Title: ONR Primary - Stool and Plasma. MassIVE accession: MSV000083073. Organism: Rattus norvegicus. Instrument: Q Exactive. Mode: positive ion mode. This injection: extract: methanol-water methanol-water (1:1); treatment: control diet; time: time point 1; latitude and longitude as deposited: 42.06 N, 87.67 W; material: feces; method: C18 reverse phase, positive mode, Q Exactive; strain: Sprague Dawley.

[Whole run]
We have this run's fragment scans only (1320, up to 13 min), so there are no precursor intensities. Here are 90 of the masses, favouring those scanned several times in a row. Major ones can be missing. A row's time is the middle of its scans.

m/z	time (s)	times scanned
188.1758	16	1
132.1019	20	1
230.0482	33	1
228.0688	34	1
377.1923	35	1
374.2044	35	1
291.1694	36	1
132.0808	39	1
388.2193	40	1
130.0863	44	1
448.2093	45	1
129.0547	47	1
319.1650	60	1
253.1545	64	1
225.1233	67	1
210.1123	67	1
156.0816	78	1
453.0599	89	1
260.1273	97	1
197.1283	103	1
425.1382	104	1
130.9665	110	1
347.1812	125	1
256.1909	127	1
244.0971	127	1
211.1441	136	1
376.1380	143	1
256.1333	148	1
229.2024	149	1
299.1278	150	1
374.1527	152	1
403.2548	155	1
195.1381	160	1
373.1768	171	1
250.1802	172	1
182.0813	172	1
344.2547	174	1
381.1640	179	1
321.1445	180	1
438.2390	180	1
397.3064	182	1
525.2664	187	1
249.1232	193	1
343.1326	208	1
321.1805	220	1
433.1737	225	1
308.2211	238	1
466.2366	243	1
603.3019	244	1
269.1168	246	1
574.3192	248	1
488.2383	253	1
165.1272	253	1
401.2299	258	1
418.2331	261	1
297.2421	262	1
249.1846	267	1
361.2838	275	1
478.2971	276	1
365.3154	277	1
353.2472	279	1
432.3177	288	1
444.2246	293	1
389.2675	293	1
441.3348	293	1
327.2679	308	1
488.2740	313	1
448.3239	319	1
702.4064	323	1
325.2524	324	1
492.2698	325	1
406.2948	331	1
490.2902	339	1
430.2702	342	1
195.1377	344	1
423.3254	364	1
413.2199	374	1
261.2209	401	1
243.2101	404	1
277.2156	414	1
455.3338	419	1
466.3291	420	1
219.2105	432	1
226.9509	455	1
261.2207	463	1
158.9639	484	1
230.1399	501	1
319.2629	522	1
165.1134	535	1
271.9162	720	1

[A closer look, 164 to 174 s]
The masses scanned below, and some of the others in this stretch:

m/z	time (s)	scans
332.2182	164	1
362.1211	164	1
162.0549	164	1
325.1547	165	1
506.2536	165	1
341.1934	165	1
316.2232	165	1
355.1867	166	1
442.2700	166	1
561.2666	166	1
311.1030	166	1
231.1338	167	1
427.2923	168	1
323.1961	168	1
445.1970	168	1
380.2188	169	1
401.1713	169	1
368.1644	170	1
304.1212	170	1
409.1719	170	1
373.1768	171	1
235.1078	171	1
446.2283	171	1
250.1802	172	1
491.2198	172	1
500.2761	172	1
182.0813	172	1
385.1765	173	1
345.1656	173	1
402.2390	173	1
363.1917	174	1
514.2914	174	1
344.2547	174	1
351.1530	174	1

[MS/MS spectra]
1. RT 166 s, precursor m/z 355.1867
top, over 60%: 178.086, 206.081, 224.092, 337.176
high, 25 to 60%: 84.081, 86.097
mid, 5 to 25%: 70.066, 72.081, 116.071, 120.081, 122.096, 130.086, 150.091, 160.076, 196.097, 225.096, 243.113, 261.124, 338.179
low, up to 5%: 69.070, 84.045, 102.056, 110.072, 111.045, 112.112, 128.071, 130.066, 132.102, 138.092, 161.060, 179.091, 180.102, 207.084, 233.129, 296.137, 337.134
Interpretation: Best ion formula, uncertain: C17H27N2O6+. Estimated probability 0.54.
Peak assignments:
- m/z 337.176 C17H25N2O5+ (loss of H2O)
- m/z 261.124 C14H17N2O3+
- m/z 243.113 C14H15N2O2+
- m/z 233.129 C13H17N2O2+
- m/z 224.092 C11H14NO4+
- m/z 206.081 C11H12NO3+
- m/z 196.097 C10H14NO3+
- m/z 178.086 C10H12NO2+
- m/z 161.060 C10H9O2+
- m/z 160.076 C10H10NO+
- m/z 150.091 C9H12NO+
- m/z 130.086 C6H12NO2+
- m/z 122.096 C8H12N+
- m/z 120.081 C8H10N+
- m/z 116.071 C5H10NO2+
- m/z 112.112 C7H14N+
- m/z 86.097 C5H12N+
- m/z 84.081 C5H10N+
- m/z 72.081 C4H10N+
- m/z 70.066 C4H8N+

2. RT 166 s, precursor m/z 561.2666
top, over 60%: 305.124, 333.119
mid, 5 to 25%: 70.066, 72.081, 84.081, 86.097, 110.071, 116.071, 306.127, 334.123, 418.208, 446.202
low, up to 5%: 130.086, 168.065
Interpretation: Low-mass fragments fit 116.071 C5H10NO2+, 110.071 C5H8N3+, 86.097 C5H12N+, 84.081 C5H10N+, 72.081 C4H10N+, 70.066 C4H8N+. No formula scored well. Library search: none.

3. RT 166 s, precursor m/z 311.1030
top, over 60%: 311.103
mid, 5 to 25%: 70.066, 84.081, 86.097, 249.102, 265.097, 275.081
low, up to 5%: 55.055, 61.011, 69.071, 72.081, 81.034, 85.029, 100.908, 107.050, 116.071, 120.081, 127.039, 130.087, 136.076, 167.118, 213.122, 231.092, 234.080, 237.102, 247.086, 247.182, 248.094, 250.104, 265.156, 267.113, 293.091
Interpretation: Ranked ion formulas (unconfirmed): C17H15N2O4+ 0.86. The first would be C17H14N2O4 as [M+H]+. Under C17H15N2O4+: assigned product ions: 275.081 C17H11N2O2+, 267.113 C16H15N2O2+, 265.097 C16H13N2O2+, 249.102 C16H13N2O+, 247.086 C16H11N2O+, 237.102 C15H13N2O+, 231.092 C16H11N2+, 136.076 C8H10NO+, 127.039 C6H7O3+, 120.081 C8H10N+, 107.050 C7H7O+, 85.029 C4H5O2+, 81.034 C5H5O+, 70.066 C4H8N+, 69.071 C5H9+, 55.055 C4H7+. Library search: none.

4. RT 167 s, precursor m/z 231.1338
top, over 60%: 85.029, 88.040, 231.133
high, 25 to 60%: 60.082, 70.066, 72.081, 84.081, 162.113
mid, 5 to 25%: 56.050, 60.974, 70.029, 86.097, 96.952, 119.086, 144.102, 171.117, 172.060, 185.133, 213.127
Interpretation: The ion is C10H19N2O4+. Estimated probability 0.98.
Peak assignments:
- m/z 231.133 precursor
- m/z 172.060 C7H10NO4+ (loss of C3H9N)
- m/z 162.113 C7H16NO3+ (loss of C3H3NO)
- m/z 144.102 C7H14NO2+ (loss of C3H5NO2)
- m/z 119.086 C9H11+
- m/z 88.040 C3H6NO2+
- m/z 86.097 C5H12N+
- m/z 85.029 C4H5O2+
- m/z 84.081 C5H10N+
- m/z 72.081 C4H10N+
- m/z 70.066 C4H8N+
- m/z 70.029 C3H4NO+
- m/z 60.082 C3H10N+
- m/z 56.050 C3H6N+

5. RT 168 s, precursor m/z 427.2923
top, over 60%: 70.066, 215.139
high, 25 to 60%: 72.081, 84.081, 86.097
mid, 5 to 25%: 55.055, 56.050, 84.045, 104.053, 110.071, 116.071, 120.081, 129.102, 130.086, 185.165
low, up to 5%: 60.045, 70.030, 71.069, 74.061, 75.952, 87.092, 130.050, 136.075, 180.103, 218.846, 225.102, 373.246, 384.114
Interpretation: Ion C21H39N4O5+, likely [M+H]+ of C21H38N4O5; structure open. Estimated probability 0.93.
Peak assignments:
- m/z 373.246 C17H33N4O5+ (loss of C4H6)
- m/z 225.102 C14H13N2O+
- m/z 215.139 C10H19N2O3+
- m/z 185.165 C10H21N2O+
- m/z 130.086 C6H12NO2+
- m/z 129.102 C6H13N2O+
- m/z 120.081 C8H10N+
- m/z 116.071 C5H10NO2+
- m/z 110.071 C5H8N3+
- m/z 86.097 C5H12N+
- m/z 84.081 C5H10N+
- m/z 84.045 C4H6NO+
- m/z 74.061 C3H8NO+
- m/z 72.081 C4H10N+
- m/z 70.066 C4H8N+
- m/z 56.050 C3H6N+
- m/z 55.055 C4H7+
Possible structures for C21H38N4O5 [M+H]+ (probability):
- CC(C)CC(NC(=O)C(N)C(C)C)C(=O)N1CCCC1C(=O)NC(C(=O)O)C(C)C: 0.15
- CCC(C)C(NC(=O)C(N)C(C)C)C(=O)N1CCCC1C(=O)NC(C(=O)O)C(C)C (in silico): 0.07
- other: 0.78

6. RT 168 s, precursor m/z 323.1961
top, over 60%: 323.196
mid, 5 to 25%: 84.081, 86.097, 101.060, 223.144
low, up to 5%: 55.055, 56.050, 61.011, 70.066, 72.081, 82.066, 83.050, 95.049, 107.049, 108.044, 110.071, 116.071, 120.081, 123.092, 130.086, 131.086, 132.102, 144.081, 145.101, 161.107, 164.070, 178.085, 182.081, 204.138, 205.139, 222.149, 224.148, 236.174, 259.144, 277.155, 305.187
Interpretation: Ion C17H27N2O4+; neutral C17H26N2O4, RDBE 6; structure open.
Peak assignments:
- m/z 323.196 precursor
- m/z 223.144 C12H19N2O2+
- m/z 222.149 C13H20NO2+
- m/z 204.138 C13H18NO+
- m/z 164.070 C9H10NO2+
- m/z 161.107 C10H13N2+
- m/z 145.101 C11H13+
- m/z 132.102 C6H14NO2+
- m/z 131.086 C10H11+
- m/z 130.086 C6H12NO2+
- m/z 123.092 C7H11N2+
- m/z 120.081 C8H10N+
- m/z 116.071 C5H10NO2+
- m/z 108.044 C6H6NO+
- m/z 101.060 C5H9O2+
- m/z 95.049 C6H7O+
- m/z 86.097 C5H12N+
- m/z 84.081 C5H10N+
- m/z 83.050 C5H7O+
- m/z 82.066 C5H8N+
- m/z 72.081 C4H10N+
- m/z 70.066 C4H8N+
- m/z 56.050 C3H6N+
- m/z 55.055 C4H7+

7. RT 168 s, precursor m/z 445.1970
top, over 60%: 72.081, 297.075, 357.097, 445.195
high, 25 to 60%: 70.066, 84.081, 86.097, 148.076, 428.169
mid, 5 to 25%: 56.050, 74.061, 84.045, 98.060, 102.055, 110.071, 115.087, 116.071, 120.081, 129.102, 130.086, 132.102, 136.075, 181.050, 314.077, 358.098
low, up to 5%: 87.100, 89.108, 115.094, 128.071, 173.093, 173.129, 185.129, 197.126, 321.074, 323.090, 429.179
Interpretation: Ranked ion formulas (unconfirmed): C23H29N2O7+ 0.88. Under C23H29N2O7+: assigned ions: 357.097 C19H17O7+, 297.075 C17H13O5+, 185.129 C9H17N2O2+, 181.050 C9H9O4+, 173.129 C8H17N2O2+, 173.093 C7H13N2O3+, 148.076 C9H10NO+, 136.075 C8H10NO+, 132.102 C6H14NO2+, 130.086 C6H12NO2+, 129.102 C6H13N2O+, 128.071 C6H10NO2+, 120.081 C8H10N+, 116.071 C5H10NO2+, 115.087 C5H11N2O+, 102.055 C4H8NO2+, 98.060 C5H8NO+, 89.108 C4H13N2+, 86.097 C5H12N+, 84.081 C5H10N+, 84.045 C4H6NO+, 74.061 C3H8NO+, 72.081 C4H10N+, 70.066 C4H8N+, 56.050 C3H6N+. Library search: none.

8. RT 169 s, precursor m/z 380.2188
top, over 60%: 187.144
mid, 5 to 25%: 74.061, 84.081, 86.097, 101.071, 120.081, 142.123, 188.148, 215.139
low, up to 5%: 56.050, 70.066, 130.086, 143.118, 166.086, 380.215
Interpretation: Ion C19H30N3O5+, likely [M+H]+ of C19H29N3O5; structure open. Estimated probability 1.00.
Peak assignments:
- m/z 380.215 precursor
- m/z 215.139 C10H19N2O3+
- m/z 187.144 C9H19N2O2+
- m/z 143.118 C7H15N2O+
- m/z 142.123 C8H16NO+
- m/z 120.081 C8H10N+
- m/z 101.071 C4H9N2O+
- m/z 86.097 C5H12N+
- m/z 84.081 C5H10N+
- m/z 74.061 C3H8NO+
- m/z 70.066 C4H8N+
Possible structures for C19H29N3O5 [M+H]+ (probability):
- Thr-Ile-Phe, CCC(C)C(NC(=O)C(N)C(C)O)C(=O)NC(Cc1ccccc1)C(=O)O: 0.44
- Thr-Leu-Phe, CC(C)CC(NC(=O)C(N)C(C)O)C(=O)NC(Cc1ccccc1)C(=O)O: 0.07
- other: 0.49

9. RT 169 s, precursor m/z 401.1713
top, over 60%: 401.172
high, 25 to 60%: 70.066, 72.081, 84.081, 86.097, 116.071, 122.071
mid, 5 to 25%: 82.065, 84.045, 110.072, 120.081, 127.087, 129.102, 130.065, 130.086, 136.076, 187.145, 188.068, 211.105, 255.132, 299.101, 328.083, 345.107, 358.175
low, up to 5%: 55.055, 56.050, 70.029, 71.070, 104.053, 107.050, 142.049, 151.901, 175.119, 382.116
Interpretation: Low-mass fragments fit 136.076 C8H10NO+, 130.086 C6H12NO2+, 130.065 C9H8N+, 127.087 C6H11N2O+, 122.071 C6H8N3+, 120.081 C8H10N+, 116.071 C5H10NO2+, 107.050 C7H7O+, 86.097 C5H12N+, 84.081 C5H10N+, 84.045 C4H6NO+, 82.065 C5H8N+, 72.081 C4H10N+, 70.066 C4H8N+, 70.029 C3H4NO+. Possible markers: 120.081 (phenylalanine immonium), 86.097 (leucine or isoleucine immonium), 84.081 (lysine or pipecolate immonium). No formula scored well. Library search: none.

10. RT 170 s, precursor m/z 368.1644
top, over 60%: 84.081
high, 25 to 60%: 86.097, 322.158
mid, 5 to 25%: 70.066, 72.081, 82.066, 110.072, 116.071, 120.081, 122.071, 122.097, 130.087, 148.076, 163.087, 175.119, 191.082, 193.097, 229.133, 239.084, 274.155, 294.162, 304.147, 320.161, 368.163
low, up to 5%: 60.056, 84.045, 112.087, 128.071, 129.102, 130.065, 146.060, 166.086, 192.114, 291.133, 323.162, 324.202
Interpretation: Losses from the precursor: CH4S to 320.161. Low-mass fragments fit 130.087 C6H12NO2+, 122.097 C8H12N+, 122.071 C6H8N3+, 120.081 C8H10N+, 116.071 C5H10NO2+, 110.072 C5H8N3+, 86.097 C5H12N+, 84.081 C5H10N+, 82.066 C5H8N+, 72.081 C4H10N+, 70.066 C4H8N+. Possible markers: 86.097 (leucine or isoleucine immonium), 84.081 (lysine or pipecolate immonium), 70.066 (proline immonium). Ranked ion formulas (unconfirmed): C17H26N3O4S+ 0.28. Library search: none.

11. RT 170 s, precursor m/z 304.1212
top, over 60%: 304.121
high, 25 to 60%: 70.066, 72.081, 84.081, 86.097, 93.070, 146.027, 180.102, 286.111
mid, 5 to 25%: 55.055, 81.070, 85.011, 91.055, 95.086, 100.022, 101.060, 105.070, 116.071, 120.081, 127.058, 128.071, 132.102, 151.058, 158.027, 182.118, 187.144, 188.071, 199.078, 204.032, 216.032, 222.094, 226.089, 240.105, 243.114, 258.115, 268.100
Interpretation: Ion C13H22NO5S+, likely [M+H]+ of C13H21NO5S; structure open. Estimated probability 0.80. Likely class: Carboxylic acids and derivatives.
Peak assignments:
- m/z 304.121 precursor
- m/z 286.111 C13H20NO4S+ (loss of H2O)
- m/z 268.100 C13H18NO3S+ (loss of 2 H2O)
- m/z 240.105 C12H18NO2S+ (loss of CH2O2 + H2O)
- m/z 226.089 C11H16NO2S+ (loss of C2H6O3)
- m/z 222.094 C12H16NOS+
- m/z 216.032 C8H10NO4S+ (loss of C5H12O)
- m/z 204.032 C7H10NO4S+
- m/z 199.078 C10H15O2S+
- m/z 188.071 C11H10NO2+
- m/z 182.118 C10H16NO2+
- m/z 180.102 C10H14NO2+
- m/z 158.027 C6H8NO2S+
- m/z 151.058 C9H11S+
- m/z 146.027 C5H8NO2S+
- m/z 132.102 C6H14NO2+
- m/z 128.071 C6H10NO2+
- m/z 127.058 C7H11S+
- m/z 120.081 C8H10N+
- m/z 116.071 C5H10NO2+
- m/z 105.070 C8H9+
- m/z 101.060 C5H9O2+
- m/z 100.022 C4H6NS+
- m/z 95.086 C7H11+
- m/z 93.070 C7H9+
- m/z 91.055 C7H7+
- m/z 86.097 C5H12N+
- m/z 85.011 C4H5S+
- m/z 84.081 C5H10N+
- m/z 81.070 C6H9+
- m/z 72.081 C4H10N+
- m/z 70.066 C4H8N+
- m/z 55.055 C4H7+

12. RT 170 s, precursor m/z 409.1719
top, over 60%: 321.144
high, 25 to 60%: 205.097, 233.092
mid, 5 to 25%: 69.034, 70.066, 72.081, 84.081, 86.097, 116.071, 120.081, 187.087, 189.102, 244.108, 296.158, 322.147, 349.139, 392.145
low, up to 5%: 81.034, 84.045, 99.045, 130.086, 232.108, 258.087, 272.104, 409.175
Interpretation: Losses from the precursor: NH3 to 392.145. Ranked ion formulas (unconfirmed): C18H25N4O7+ 0.72. The first would be C18H24N4O7 as [M+H]+. Under C18H25N4O7+: assigned ions: 392.145 C18H22N3O7+, 349.139 C17H21N2O6+, 321.144 C16H21N2O5+, 258.087 C13H12N3O3+, 244.108 C13H14N3O2+, 233.092 C12H13N2O3+, 232.108 C12H14N3O2+, 205.097 C11H13N2O2+, 189.102 C11H13N2O+, 187.087 C11H11N2O+, 130.086 C6H12NO2+, 120.081 C8H10N+, 116.071 C5H10NO2+, 99.045 C5H7O2+, 86.097 C5H12N+, 84.081 C5H10N+, 72.081 C4H10N+, 70.066 C4H8N+, 69.034 C4H5O+. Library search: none.

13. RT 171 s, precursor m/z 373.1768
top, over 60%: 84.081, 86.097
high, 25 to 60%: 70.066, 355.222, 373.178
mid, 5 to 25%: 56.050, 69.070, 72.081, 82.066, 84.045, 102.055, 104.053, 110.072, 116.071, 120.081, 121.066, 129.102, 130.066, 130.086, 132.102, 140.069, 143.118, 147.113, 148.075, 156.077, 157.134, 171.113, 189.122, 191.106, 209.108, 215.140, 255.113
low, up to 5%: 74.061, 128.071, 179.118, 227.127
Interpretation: Low-mass fragments fit 171.113 C8H15N2O2+, 157.134 C8H17N2O+, 156.077 C6H10N3O2+, 147.113 C6H15N2O2+, 132.102 C6H14NO2+, 130.086 C6H12NO2+, 130.066 C9H8N+, 129.102 C6H13N2O+, 121.066 C8H9O+, 120.081 C8H10N+, 116.071 C5H10NO2+, 110.072 C5H8N3+, 102.055 C4H8NO2+, 86.097 C5H12N+, 84.081 C5H10N+, 84.045 C4H6NO+, 82.066 C5H8N+, 72.081 C4H10N+, 70.066 C4H8N+, 69.070 C5H9+, 56.050 C3H6N+. Possible markers: 86.097 (leucine or isoleucine immonium), 84.081 (lysine or pipecolate immonium), 70.066 (proline immonium). No formula scored well. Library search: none.

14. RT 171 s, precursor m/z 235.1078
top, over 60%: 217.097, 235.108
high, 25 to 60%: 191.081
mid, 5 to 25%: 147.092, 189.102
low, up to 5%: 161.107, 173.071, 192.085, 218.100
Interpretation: [M+H]+ of C12H14N2O3; best candidate, uncertain: 4-(2-hydroxyethyl)-6,7-dimethyl-1H-quinoxaline-2,3-dione, Cc1cc2[nH]c(=O)c(=O)n(CCO)c2cc1C. Estimated probability 0.56.
Peak assignments:
- m/z 235.108 precursor
- m/z 217.097 C12H13N2O2+ (loss of H2O)
- m/z 191.081 C10H11N2O2+ (loss of C2H4O)
- m/z 189.102 C11H13N2O+ (loss of CH2O2)
- m/z 161.107 C10H13N2+ (loss of C2H2O3)
- m/z 147.092 C9H11N2+ (loss of C3H4O3)
Possible structures for C12H14N2O3 [M+H]+ (probability):
- 4-(2-hydroxyethyl)-6,7-dimethyl-1H-quinoxaline-2,3-dione, Cc1cc2[nH]c(=O)c(=O)n(CCO)c2cc1C: 0.56
- other: 0.44

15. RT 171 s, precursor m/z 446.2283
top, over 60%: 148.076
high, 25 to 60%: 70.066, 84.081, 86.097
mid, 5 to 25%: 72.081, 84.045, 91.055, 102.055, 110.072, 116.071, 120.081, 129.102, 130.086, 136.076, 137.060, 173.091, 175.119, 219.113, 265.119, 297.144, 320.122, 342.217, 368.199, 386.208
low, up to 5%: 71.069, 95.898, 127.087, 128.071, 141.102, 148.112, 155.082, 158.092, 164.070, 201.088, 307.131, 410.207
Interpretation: Losses from the precursor: C2H4O2 to 386.208. Low-mass fragments fit 137.060 C8H9O2+, 136.076 C8H10NO+, 129.102 C6H13N2O+, 120.081 C8H10N+, 116.071 C5H10NO2+, 102.055 C4H8NO2+, 91.055 C7H7+, 86.097 C5H12N+, 84.081 C5H10N+, 84.045 C4H6NO+, 72.081 C4H10N+, 70.066 C4H8N+. Possible markers: 86.097 (leucine or isoleucine immonium), 84.081 (lysine or pipecolate immonium), 70.066 (proline immonium). Ranked ion formulas (unconfirmed): C23H32N3O6+ 0.49. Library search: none.

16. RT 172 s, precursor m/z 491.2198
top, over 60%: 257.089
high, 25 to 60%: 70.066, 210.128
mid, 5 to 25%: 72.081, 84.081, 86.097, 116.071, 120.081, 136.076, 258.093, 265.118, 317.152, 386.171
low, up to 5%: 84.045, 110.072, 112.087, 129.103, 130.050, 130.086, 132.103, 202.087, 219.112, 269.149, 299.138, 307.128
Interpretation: Low-mass fragments fit 136.076 C8H10NO+, 120.081 C8H10N+, 116.071 C5H10NO2+, 86.097 C5H12N+, 84.081 C5H10N+, 72.081 C4H10N+, 70.066 C4H8N+. Possible markers: 86.097 (leucine or isoleucine immonium), 84.081 (lysine or pipecolate immonium), 70.066 (proline immonium). Ranked ion formulas (unconfirmed): C25H35N2O6S+ 0.14. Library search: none.

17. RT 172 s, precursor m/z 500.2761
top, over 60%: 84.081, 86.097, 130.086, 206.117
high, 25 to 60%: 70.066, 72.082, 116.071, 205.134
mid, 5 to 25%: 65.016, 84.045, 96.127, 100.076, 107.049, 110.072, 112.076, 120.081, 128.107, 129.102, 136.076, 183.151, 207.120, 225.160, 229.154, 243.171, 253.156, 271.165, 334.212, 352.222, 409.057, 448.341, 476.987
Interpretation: Ion C27H38N3O6+, likely [M+H]+ of C27H37N3O6; structure open. Estimated probability 0.75.
Peak assignments:
- m/z 334.212 C18H28N3O3+
- m/z 271.165 C13H23N2O4+
- m/z 253.156 C13H21N2O3+
- m/z 243.171 C12H23N2O3+
- m/z 229.154 C11H21N2O3+
- m/z 225.160 C12H21N2O2+
- m/z 206.117 C12H16NO2+
- m/z 205.134 C12H17N2O+
- m/z 136.076 C8H10NO+
- m/z 130.086 C6H12NO2+
- m/z 129.102 C6H13N2O+
- m/z 128.107 C7H14NO+
- m/z 120.081 C8H10N+
- m/z 116.071 C5H10NO2+
- m/z 112.076 C6H10NO+
- m/z 110.072 C5H8N3+
- m/z 107.049 C7H7O+
- m/z 100.076 C5H10NO+
- m/z 86.097 C5H12N+
- m/z 84.081 C5H10N+
- m/z 84.045 C4H6NO+
- m/z 72.082 C4H10N+
- m/z 70.066 C4H8N+
Possible structures for C27H37N3O6 [M+H]+ (probability):
- O=C(CO)NCCCCN(CCCNC(=O)CCc1ccc(O)cc1)C(=O)CCc1ccc(O)cc1 (in silico): 0.15
- other: 0.85

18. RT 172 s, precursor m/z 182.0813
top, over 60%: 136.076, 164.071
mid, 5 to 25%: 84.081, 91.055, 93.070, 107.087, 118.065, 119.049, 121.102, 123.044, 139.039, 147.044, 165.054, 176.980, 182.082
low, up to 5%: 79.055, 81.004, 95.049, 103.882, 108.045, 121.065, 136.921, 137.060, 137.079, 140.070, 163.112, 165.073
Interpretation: The ion is C9H12NO3+. Estimated probability 1.00.
Peak assignments:
- m/z 182.082 precursor
- m/z 165.054 C9H9O3+ (loss of NH3)
- m/z 164.071 C9H10NO2+ (loss of H2O)
- m/z 147.044 C9H7O2+ (loss of H2O + NH3)
- m/z 139.039 C7H7O3+ (loss of C2H5N)
- m/z 136.076 C8H10NO+ (loss of CH2O2)
- m/z 123.044 C7H7O2+ (loss of C2H5NO)
- m/z 121.065 C8H9O+ (loss of CH3NO2)
- m/z 119.049 C8H7O+ (loss of CH5NO2)
- m/z 118.065 C8H8N+ (loss of CH2O2 + H2O)
- m/z 107.087 C8H11+ (loss of CHNO3)
- m/z 93.070 C7H9+ (loss of C2H3NO3)
- m/z 91.055 C7H7+ (loss of C2H5NO3)
- m/z 84.081 C5H10N+ (loss of C4H2O3)

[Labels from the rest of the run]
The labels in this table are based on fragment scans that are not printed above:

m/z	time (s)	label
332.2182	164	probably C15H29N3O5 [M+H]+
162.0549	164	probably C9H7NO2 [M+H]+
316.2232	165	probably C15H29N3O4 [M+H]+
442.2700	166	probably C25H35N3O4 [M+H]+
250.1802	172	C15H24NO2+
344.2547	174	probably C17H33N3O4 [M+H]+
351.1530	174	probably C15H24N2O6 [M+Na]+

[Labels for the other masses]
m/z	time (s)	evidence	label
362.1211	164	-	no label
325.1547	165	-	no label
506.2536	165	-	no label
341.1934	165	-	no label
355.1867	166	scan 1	tentatively C17H27N2O6+
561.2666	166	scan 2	no label
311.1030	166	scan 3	no label
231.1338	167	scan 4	C10H19N2O4+
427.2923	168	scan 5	probably C21H38N4O5 [M+H]+
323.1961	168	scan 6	C17H27N2O4+
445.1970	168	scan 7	no label
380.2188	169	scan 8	probably C19H29N3O5 [M+H]+
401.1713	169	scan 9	no label
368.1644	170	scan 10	no label
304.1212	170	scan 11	probably C13H21NO5S [M+H]+
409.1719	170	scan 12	no label
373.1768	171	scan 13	no label
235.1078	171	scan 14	tentatively 4-(2-hydroxyethyl)-6,7-dimethyl-1H-quinoxaline-2,3-dione, C12H14N2O3 [M+H]+
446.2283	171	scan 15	no label
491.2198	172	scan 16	no label
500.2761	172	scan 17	probably C27H37N3O6 [M+H]+
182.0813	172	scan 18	C9H12NO3+
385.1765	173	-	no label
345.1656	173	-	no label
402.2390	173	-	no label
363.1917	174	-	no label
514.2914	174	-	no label